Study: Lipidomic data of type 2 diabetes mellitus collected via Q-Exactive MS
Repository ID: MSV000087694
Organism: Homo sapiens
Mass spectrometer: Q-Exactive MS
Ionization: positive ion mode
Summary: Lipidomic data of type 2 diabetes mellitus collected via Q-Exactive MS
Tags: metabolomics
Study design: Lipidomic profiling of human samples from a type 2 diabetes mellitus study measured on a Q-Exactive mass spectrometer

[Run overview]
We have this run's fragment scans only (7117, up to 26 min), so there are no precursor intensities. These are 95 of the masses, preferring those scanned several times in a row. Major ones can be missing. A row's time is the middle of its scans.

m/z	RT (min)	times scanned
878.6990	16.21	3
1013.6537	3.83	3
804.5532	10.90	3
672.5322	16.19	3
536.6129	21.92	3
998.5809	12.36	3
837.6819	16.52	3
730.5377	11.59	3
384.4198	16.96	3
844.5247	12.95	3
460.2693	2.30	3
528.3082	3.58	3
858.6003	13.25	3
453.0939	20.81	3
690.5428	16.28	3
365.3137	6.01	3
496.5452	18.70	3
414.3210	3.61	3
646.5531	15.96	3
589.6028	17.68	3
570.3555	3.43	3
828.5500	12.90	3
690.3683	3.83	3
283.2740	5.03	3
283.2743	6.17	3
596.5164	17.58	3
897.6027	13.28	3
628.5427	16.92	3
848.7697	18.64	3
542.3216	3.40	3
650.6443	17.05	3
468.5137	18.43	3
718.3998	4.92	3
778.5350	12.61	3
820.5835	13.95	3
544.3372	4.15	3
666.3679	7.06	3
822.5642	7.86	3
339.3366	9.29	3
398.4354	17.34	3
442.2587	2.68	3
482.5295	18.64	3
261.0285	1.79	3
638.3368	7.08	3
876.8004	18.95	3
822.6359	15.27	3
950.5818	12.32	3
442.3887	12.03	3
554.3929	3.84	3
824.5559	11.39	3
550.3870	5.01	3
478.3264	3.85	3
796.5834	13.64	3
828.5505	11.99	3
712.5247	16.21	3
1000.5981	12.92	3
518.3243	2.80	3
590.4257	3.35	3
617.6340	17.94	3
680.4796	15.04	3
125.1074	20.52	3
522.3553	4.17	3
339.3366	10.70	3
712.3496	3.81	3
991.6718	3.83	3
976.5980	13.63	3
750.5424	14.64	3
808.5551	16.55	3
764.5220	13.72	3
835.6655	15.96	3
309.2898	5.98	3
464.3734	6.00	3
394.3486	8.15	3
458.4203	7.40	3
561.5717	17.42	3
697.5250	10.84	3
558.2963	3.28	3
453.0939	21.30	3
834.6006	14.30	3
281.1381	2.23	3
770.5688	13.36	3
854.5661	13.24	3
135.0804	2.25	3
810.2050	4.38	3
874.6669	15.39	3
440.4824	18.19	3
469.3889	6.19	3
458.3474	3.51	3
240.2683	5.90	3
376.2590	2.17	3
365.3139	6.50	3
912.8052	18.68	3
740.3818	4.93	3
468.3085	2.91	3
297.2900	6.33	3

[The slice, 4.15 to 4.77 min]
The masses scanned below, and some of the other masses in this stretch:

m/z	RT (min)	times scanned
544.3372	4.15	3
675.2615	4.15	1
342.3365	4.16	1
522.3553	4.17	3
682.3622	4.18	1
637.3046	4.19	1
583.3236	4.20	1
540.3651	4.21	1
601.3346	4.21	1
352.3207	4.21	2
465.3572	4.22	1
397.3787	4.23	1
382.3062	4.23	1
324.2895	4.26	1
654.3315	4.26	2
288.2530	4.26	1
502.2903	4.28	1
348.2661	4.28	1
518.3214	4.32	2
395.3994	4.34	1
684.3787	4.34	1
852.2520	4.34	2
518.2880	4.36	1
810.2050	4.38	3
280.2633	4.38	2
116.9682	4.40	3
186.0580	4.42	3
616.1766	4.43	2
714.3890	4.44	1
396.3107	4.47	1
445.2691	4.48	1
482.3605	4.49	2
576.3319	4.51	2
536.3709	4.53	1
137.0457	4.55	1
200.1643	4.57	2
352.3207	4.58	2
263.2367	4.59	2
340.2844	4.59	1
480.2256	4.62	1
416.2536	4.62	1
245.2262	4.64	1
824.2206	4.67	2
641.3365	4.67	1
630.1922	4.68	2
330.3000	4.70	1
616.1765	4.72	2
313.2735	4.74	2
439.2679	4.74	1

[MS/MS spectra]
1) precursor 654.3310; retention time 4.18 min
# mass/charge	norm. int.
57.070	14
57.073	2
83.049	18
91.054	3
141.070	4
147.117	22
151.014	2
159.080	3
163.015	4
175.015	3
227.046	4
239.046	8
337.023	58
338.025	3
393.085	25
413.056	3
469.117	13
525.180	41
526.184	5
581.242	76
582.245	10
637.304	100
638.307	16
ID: Tentative composition C33H54NO8P2+.

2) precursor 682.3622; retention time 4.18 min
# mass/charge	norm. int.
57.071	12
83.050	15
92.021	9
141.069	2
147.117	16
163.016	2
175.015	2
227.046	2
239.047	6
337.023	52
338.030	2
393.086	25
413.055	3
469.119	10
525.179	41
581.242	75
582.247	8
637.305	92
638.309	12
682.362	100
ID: Precursor loses C2H7N to 637.305. By mass alone: 83.050 C5H7O+. Formula: undetermined. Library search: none.

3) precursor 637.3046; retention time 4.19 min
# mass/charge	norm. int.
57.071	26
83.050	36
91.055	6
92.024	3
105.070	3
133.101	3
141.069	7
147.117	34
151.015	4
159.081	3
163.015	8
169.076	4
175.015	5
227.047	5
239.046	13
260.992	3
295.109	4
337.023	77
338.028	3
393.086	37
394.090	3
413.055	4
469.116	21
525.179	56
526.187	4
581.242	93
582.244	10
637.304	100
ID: Tentative composition C33H51O8P2+.

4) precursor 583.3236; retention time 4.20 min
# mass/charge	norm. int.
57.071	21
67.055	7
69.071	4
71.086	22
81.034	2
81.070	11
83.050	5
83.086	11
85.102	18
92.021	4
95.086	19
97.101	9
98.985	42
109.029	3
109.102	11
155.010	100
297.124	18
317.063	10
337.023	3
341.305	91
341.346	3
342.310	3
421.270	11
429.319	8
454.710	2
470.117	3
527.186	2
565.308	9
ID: Likely the lipid LPI 18:0 (C27H53O12P, [M+H-H2O]+). Confidence 0.83.
Annotated peaks:
  m/z 57.071 C4H9+
  m/z 67.055 C5H7+
  m/z 69.071 C5H9+
  m/z 71.086 C5H11+
  m/z 81.070 C6H9+
  m/z 83.050 C5H7O+
  m/z 83.086 C6H11+
  m/z 85.102 C6H13+
  m/z 95.086 C7H11+
  m/z 97.101 C7H13+
  m/z 98.985 H4O4P+
  m/z 109.102 C8H13+
  m/z 155.010 C3H8O5P+

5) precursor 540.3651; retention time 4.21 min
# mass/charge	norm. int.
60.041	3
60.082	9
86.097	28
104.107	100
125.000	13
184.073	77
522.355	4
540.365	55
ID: Likely formula C26H54NO8P ([M+H]+, ion C26H55NO8P+). Confidence 0.95.
Annotated peaks:
  m/z 60.082 C3H10N+
  m/z 86.097 C5H12N+
  m/z 104.107 C5H14NO+
  m/z 125.000 C2H6O4P+
  m/z 184.073 C5H15NO4P+
  m/z 522.355 C26H53NO7P+ (loss of H2O)
  m/z 540.365 C26H55NO8P+ precursor

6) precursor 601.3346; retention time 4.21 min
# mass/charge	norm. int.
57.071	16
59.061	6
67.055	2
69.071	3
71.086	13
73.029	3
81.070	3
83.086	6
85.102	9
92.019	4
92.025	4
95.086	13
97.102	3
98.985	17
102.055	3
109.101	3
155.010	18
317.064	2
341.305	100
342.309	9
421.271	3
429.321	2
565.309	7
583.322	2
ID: Appears at about the same time as scan 4, and the two masses fit one molecule, C27H53O12P, as [M+H-H2O]+ there and [M+H]+ here. That would make the ion C27H54O12P+.

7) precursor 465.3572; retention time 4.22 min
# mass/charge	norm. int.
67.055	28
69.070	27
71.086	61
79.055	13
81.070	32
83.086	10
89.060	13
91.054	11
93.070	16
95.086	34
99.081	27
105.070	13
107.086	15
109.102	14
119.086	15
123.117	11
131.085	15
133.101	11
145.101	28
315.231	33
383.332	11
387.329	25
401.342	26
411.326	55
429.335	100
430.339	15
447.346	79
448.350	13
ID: The ion is C28H49O5+. Confidence 0.92.
Annotated peaks:
  m/z 67.055 C5H7+
  m/z 69.070 C5H9+
  m/z 71.086 C5H11+
  m/z 79.055 C6H7+
  m/z 81.070 C6H9+
  m/z 83.086 C6H11+
  m/z 91.054 C7H7+
  m/z 93.070 C7H9+
  m/z 95.086 C7H11+
  m/z 99.081 C6H11O+
  m/z 105.070 C8H9+
  m/z 107.086 C8H11+
  m/z 109.102 C8H13+
  m/z 119.086 C9H11+
  m/z 123.117 C9H15+
  m/z 131.085 C10H11+
  m/z 133.101 C10H13+
  m/z 383.332 C27H43O+
  m/z 401.342 C27H45O2+ (loss of CH2O2 + H2O)
  m/z 411.326 C28H43O2+ (loss of 3 H2O)

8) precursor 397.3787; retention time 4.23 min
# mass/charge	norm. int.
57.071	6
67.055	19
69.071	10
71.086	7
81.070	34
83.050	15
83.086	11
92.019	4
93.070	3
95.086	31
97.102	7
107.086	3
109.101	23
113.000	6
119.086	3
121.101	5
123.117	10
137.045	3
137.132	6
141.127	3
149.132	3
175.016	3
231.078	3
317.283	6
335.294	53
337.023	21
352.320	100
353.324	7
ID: By mass alone: 109.101 C8H13+, 97.102 C7H13+, 95.086 C7H11+, 83.086 C6H11+, 83.050 C5H7O+, 81.070 C6H9+, 71.086 C5H11+, 67.055 C5H7+. Formula: undetermined. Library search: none.

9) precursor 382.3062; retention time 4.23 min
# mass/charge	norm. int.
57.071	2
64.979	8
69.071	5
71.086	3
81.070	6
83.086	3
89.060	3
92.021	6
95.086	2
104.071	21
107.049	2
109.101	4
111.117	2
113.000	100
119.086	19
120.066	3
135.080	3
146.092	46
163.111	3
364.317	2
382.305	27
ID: By mass alone: 119.086 C9H11+, 104.071 C4H10NO2+, 81.070 C6H9+, 69.071 C5H9+. Formula: undetermined. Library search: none.

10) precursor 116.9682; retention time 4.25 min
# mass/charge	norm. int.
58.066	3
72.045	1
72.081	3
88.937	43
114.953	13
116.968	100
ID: Likely inorganic or metal-containing ion. Confidence 0.80.

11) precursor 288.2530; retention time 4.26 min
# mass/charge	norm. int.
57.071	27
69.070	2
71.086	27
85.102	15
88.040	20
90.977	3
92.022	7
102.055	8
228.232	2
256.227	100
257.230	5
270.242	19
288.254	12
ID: The ion is C16H34NO3+.

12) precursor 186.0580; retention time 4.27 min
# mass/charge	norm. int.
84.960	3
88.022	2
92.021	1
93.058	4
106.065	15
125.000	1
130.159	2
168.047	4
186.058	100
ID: Tentative composition C8H12NO2S+. Confidence 0.62.
Annotated peaks:
  m/z 88.022 C3H6NS+ (loss of C5H6O2)
  m/z 93.058 C6H7N+•
  m/z 106.065 C7H8N+ (loss of CH4O2S)
  m/z 168.047 C8H10NOS+ (loss of H2O)
  m/z 186.058 C8H12NO2S+ precursor

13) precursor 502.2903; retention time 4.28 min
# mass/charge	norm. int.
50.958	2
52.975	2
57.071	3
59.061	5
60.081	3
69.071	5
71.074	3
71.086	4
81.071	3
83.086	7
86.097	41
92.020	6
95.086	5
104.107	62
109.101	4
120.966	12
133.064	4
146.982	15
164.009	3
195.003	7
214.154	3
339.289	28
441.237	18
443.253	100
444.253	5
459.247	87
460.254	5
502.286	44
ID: The ion is C23H46NNaO7P+.

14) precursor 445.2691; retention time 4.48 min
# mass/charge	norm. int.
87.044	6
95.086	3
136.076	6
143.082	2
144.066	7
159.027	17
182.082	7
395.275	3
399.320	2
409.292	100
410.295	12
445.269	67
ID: By mass alone: 144.066 C6H10NO3+, 136.076 C8H10NO+, 87.044 C4H7O2+. Formula: undetermined. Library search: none.

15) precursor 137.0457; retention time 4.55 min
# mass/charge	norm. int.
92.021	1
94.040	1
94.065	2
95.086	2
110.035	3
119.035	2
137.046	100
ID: Likely formula C5H4N4O ([M+H]+, ion C5H5N4O+). Confidence 0.99.
Annotated peaks:
  m/z 94.040 C4H4N3+ (loss of HNCO)
  m/z 110.035 C4H4N3O+ (loss of HCN)
  m/z 119.035 C5H3N4+ (loss of H2O)
  m/z 137.046 C5H5N4O+ precursor
Ranked candidates for C5H4N4O [M+H]+:
  Hypoxanthine, Oc1ncnc2nc[nH]c12 49%
  Allopurinol, Oc1ncnc2n[nH]cc12 10%
  9-hydroxypurine, On1cnc2cncnc21 4%
  not listed 37%

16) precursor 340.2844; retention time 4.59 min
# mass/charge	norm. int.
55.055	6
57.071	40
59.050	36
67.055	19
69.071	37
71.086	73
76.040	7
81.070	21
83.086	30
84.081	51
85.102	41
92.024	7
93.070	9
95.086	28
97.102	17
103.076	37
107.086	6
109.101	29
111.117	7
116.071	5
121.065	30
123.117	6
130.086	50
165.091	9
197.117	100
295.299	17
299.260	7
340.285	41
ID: The ion is C20H38NO3+. Confidence 1.00.
Annotated peaks:
  m/z 55.055 C4H7+
  m/z 57.071 C4H9+
  m/z 59.050 C3H7O+
  m/z 67.055 C5H7+
  m/z 69.071 C5H9+
  m/z 71.086 C5H11+
  m/z 81.070 C6H9+
  m/z 83.086 C6H11+
  m/z 85.102 C6H13+
  m/z 93.070 C7H9+
  m/z 95.086 C7H11+
  m/z 97.102 C7H13+
  m/z 103.076 C5H11O2+
  m/z 107.086 C8H11+
  m/z 109.101 C8H13+
  m/z 111.117 C8H15+
  m/z 121.065 C8H9O+
  m/z 123.117 C9H15+
  m/z 165.091 C10H13O2+
  m/z 197.117 C11H17O3+
  m/z 340.285 C20H38NO3+ precursor

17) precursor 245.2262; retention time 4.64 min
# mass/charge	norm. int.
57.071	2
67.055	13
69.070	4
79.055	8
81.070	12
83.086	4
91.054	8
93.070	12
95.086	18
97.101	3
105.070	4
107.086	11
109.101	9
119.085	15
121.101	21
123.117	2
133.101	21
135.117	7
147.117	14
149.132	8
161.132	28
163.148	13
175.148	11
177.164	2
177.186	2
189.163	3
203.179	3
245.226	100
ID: The ion is C18H29+. Confidence 1.00.
Annotated peaks:
  m/z 57.071 C4H9+
  m/z 67.055 C5H7+
  m/z 69.070 C5H9+
  m/z 79.055 C6H7+
  m/z 81.070 C6H9+
  m/z 83.086 C6H11+
  m/z 91.054 C7H7+
  m/z 93.070 C7H9+
  m/z 95.086 C7H11+
  m/z 97.101 C7H13+
  m/z 105.070 C8H9+
  m/z 107.086 C8H11+
  m/z 109.101 C8H13+
  m/z 119.085 C9H11+
  m/z 121.101 C9H13+
  m/z 123.117 C9H15+
  m/z 133.101 C10H13+
  m/z 135.117 C10H15+
  m/z 147.117 C11H15+ (loss of C7H14)
  m/z 149.132 C11H17+ (loss of C7H12)
  m/z 161.132 C12H17+ (loss of C6H12)
  m/z 163.148 C12H19+ (loss of C6H10)
  m/z 175.148 C13H19+ (loss of C5H10)
  m/z 177.164 C13H21+ (loss of C5H8)
  m/z 245.226 C18H29+ precursor

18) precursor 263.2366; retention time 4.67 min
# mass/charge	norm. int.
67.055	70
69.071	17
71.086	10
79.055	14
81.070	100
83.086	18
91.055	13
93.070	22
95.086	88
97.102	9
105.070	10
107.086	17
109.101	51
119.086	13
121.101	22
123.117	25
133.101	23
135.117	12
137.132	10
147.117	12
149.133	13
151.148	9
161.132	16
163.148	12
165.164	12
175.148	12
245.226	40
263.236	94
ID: The ion is C18H31O+. Confidence 1.00.
Annotated peaks:
  m/z 67.055 C5H7+
  m/z 69.071 C5H9+
  m/z 71.086 C5H11+
  m/z 79.055 C6H7+
  m/z 81.070 C6H9+
  m/z 83.086 C6H11+
  m/z 91.055 C7H7+
  m/z 93.070 C7H9+
  m/z 95.086 C7H11+
  m/z 97.102 C7H13+
  m/z 105.070 C8H9+
  m/z 107.086 C8H11+
  m/z 109.101 C8H13+
  m/z 119.086 C9H11+
  m/z 121.101 C9H13+
  m/z 123.117 C9H15+
  m/z 133.101 C10H13+
  m/z 135.117 C10H15+
  m/z 137.132 C10H17+
  m/z 147.117 C11H15+
  m/z 149.133 C11H17+
  m/z 151.148 C11H19+
  m/z 161.132 C12H17+
  m/z 163.148 C12H19+
  m/z 165.164 C12H21+ (loss of C6H10O)
  m/z 175.148 C13H19+ (loss of C5H12O)
  m/z 263.236 C18H31O+ precursor

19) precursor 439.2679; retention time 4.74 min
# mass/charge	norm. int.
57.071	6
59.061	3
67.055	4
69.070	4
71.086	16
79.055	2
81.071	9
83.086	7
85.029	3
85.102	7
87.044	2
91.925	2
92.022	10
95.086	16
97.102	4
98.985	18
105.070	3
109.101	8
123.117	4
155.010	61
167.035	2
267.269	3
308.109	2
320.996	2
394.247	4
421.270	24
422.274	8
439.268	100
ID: By mass alone: 123.117 C9H15+, 109.101 C8H13+, 97.102 C7H13+, 95.086 C7H11+, 85.102 C6H13+, 85.029 C4H5O2+, 83.086 C6H11+, 81.071 C6H9+, 71.086 C5H11+, 69.070 C5H9+, 67.055 C5H7+. Formula: undetermined. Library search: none.

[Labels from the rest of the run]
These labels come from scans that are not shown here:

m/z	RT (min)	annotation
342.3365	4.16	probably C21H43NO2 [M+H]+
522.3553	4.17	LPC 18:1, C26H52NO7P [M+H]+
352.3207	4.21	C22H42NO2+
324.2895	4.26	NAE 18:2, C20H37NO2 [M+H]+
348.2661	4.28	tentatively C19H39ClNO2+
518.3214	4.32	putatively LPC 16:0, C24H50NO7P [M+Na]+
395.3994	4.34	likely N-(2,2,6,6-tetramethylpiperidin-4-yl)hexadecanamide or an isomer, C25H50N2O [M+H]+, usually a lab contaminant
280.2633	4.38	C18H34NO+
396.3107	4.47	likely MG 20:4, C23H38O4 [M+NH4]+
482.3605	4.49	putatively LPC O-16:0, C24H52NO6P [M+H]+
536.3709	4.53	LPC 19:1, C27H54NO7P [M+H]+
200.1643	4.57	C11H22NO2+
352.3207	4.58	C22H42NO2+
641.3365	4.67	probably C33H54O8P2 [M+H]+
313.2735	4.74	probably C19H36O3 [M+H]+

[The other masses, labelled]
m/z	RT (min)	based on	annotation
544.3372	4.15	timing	probably [M+Na]+ of the molecule that gives 522.3553 (LPC 18:1)
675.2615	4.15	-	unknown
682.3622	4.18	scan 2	unknown
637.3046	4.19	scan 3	tentatively C33H51O8P2+
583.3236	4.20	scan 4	likely LPI 18:0, C27H53O12P [M+H-H2O]+
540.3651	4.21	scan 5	probably C26H54NO8P [M+H]+
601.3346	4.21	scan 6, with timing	probably [M+H]+ of the molecule that gives 583.3236 (likely LPI 18:0)
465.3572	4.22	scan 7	C28H49O5+
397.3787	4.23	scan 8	unknown
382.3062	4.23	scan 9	unknown
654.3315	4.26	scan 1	tentatively C33H54NO8P2+
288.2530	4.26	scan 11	probably C16H34NO3+
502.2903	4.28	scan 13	probably C23H46NNaO7P+
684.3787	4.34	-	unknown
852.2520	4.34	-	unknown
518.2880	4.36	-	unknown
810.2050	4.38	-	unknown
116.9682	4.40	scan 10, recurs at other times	probably an inorganic or metal-containing ion (perhaps background, or a peak's tail)
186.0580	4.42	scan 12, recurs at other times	tentatively C8H12NO2S+ (perhaps background, or a peak's tail)
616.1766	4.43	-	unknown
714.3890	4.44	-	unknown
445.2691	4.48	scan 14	unknown
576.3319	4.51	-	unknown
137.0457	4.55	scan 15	probably C5H4N4O [M+H]+
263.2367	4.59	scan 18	C18H31O+
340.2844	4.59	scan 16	C20H38NO3+
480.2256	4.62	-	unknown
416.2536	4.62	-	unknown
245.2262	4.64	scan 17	C18H29+
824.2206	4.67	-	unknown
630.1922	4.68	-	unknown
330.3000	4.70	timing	probably [M+NH4]+ of the molecule that gives 313.2735 (C19H36O3)
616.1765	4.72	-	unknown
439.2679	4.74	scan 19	unknown

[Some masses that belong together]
- At 4.17 min, 2 masses probably come from one molecule, LPC 18:1 (C26H52NO7P): 522.3553 [M+H]+ and 544.3372 [M+Na]+.
- At 4.20 min, 2 masses probably come from one molecule, likely LPI 18:0 (C27H53O12P): 583.3236 [M+H-H2O]+ and 601.3346 [M+H]+.
- At 4.74 min, 2 masses probably come from one molecule, C19H36O3: 313.2735 [M+H]+ and 330.3000 [M+NH4]+.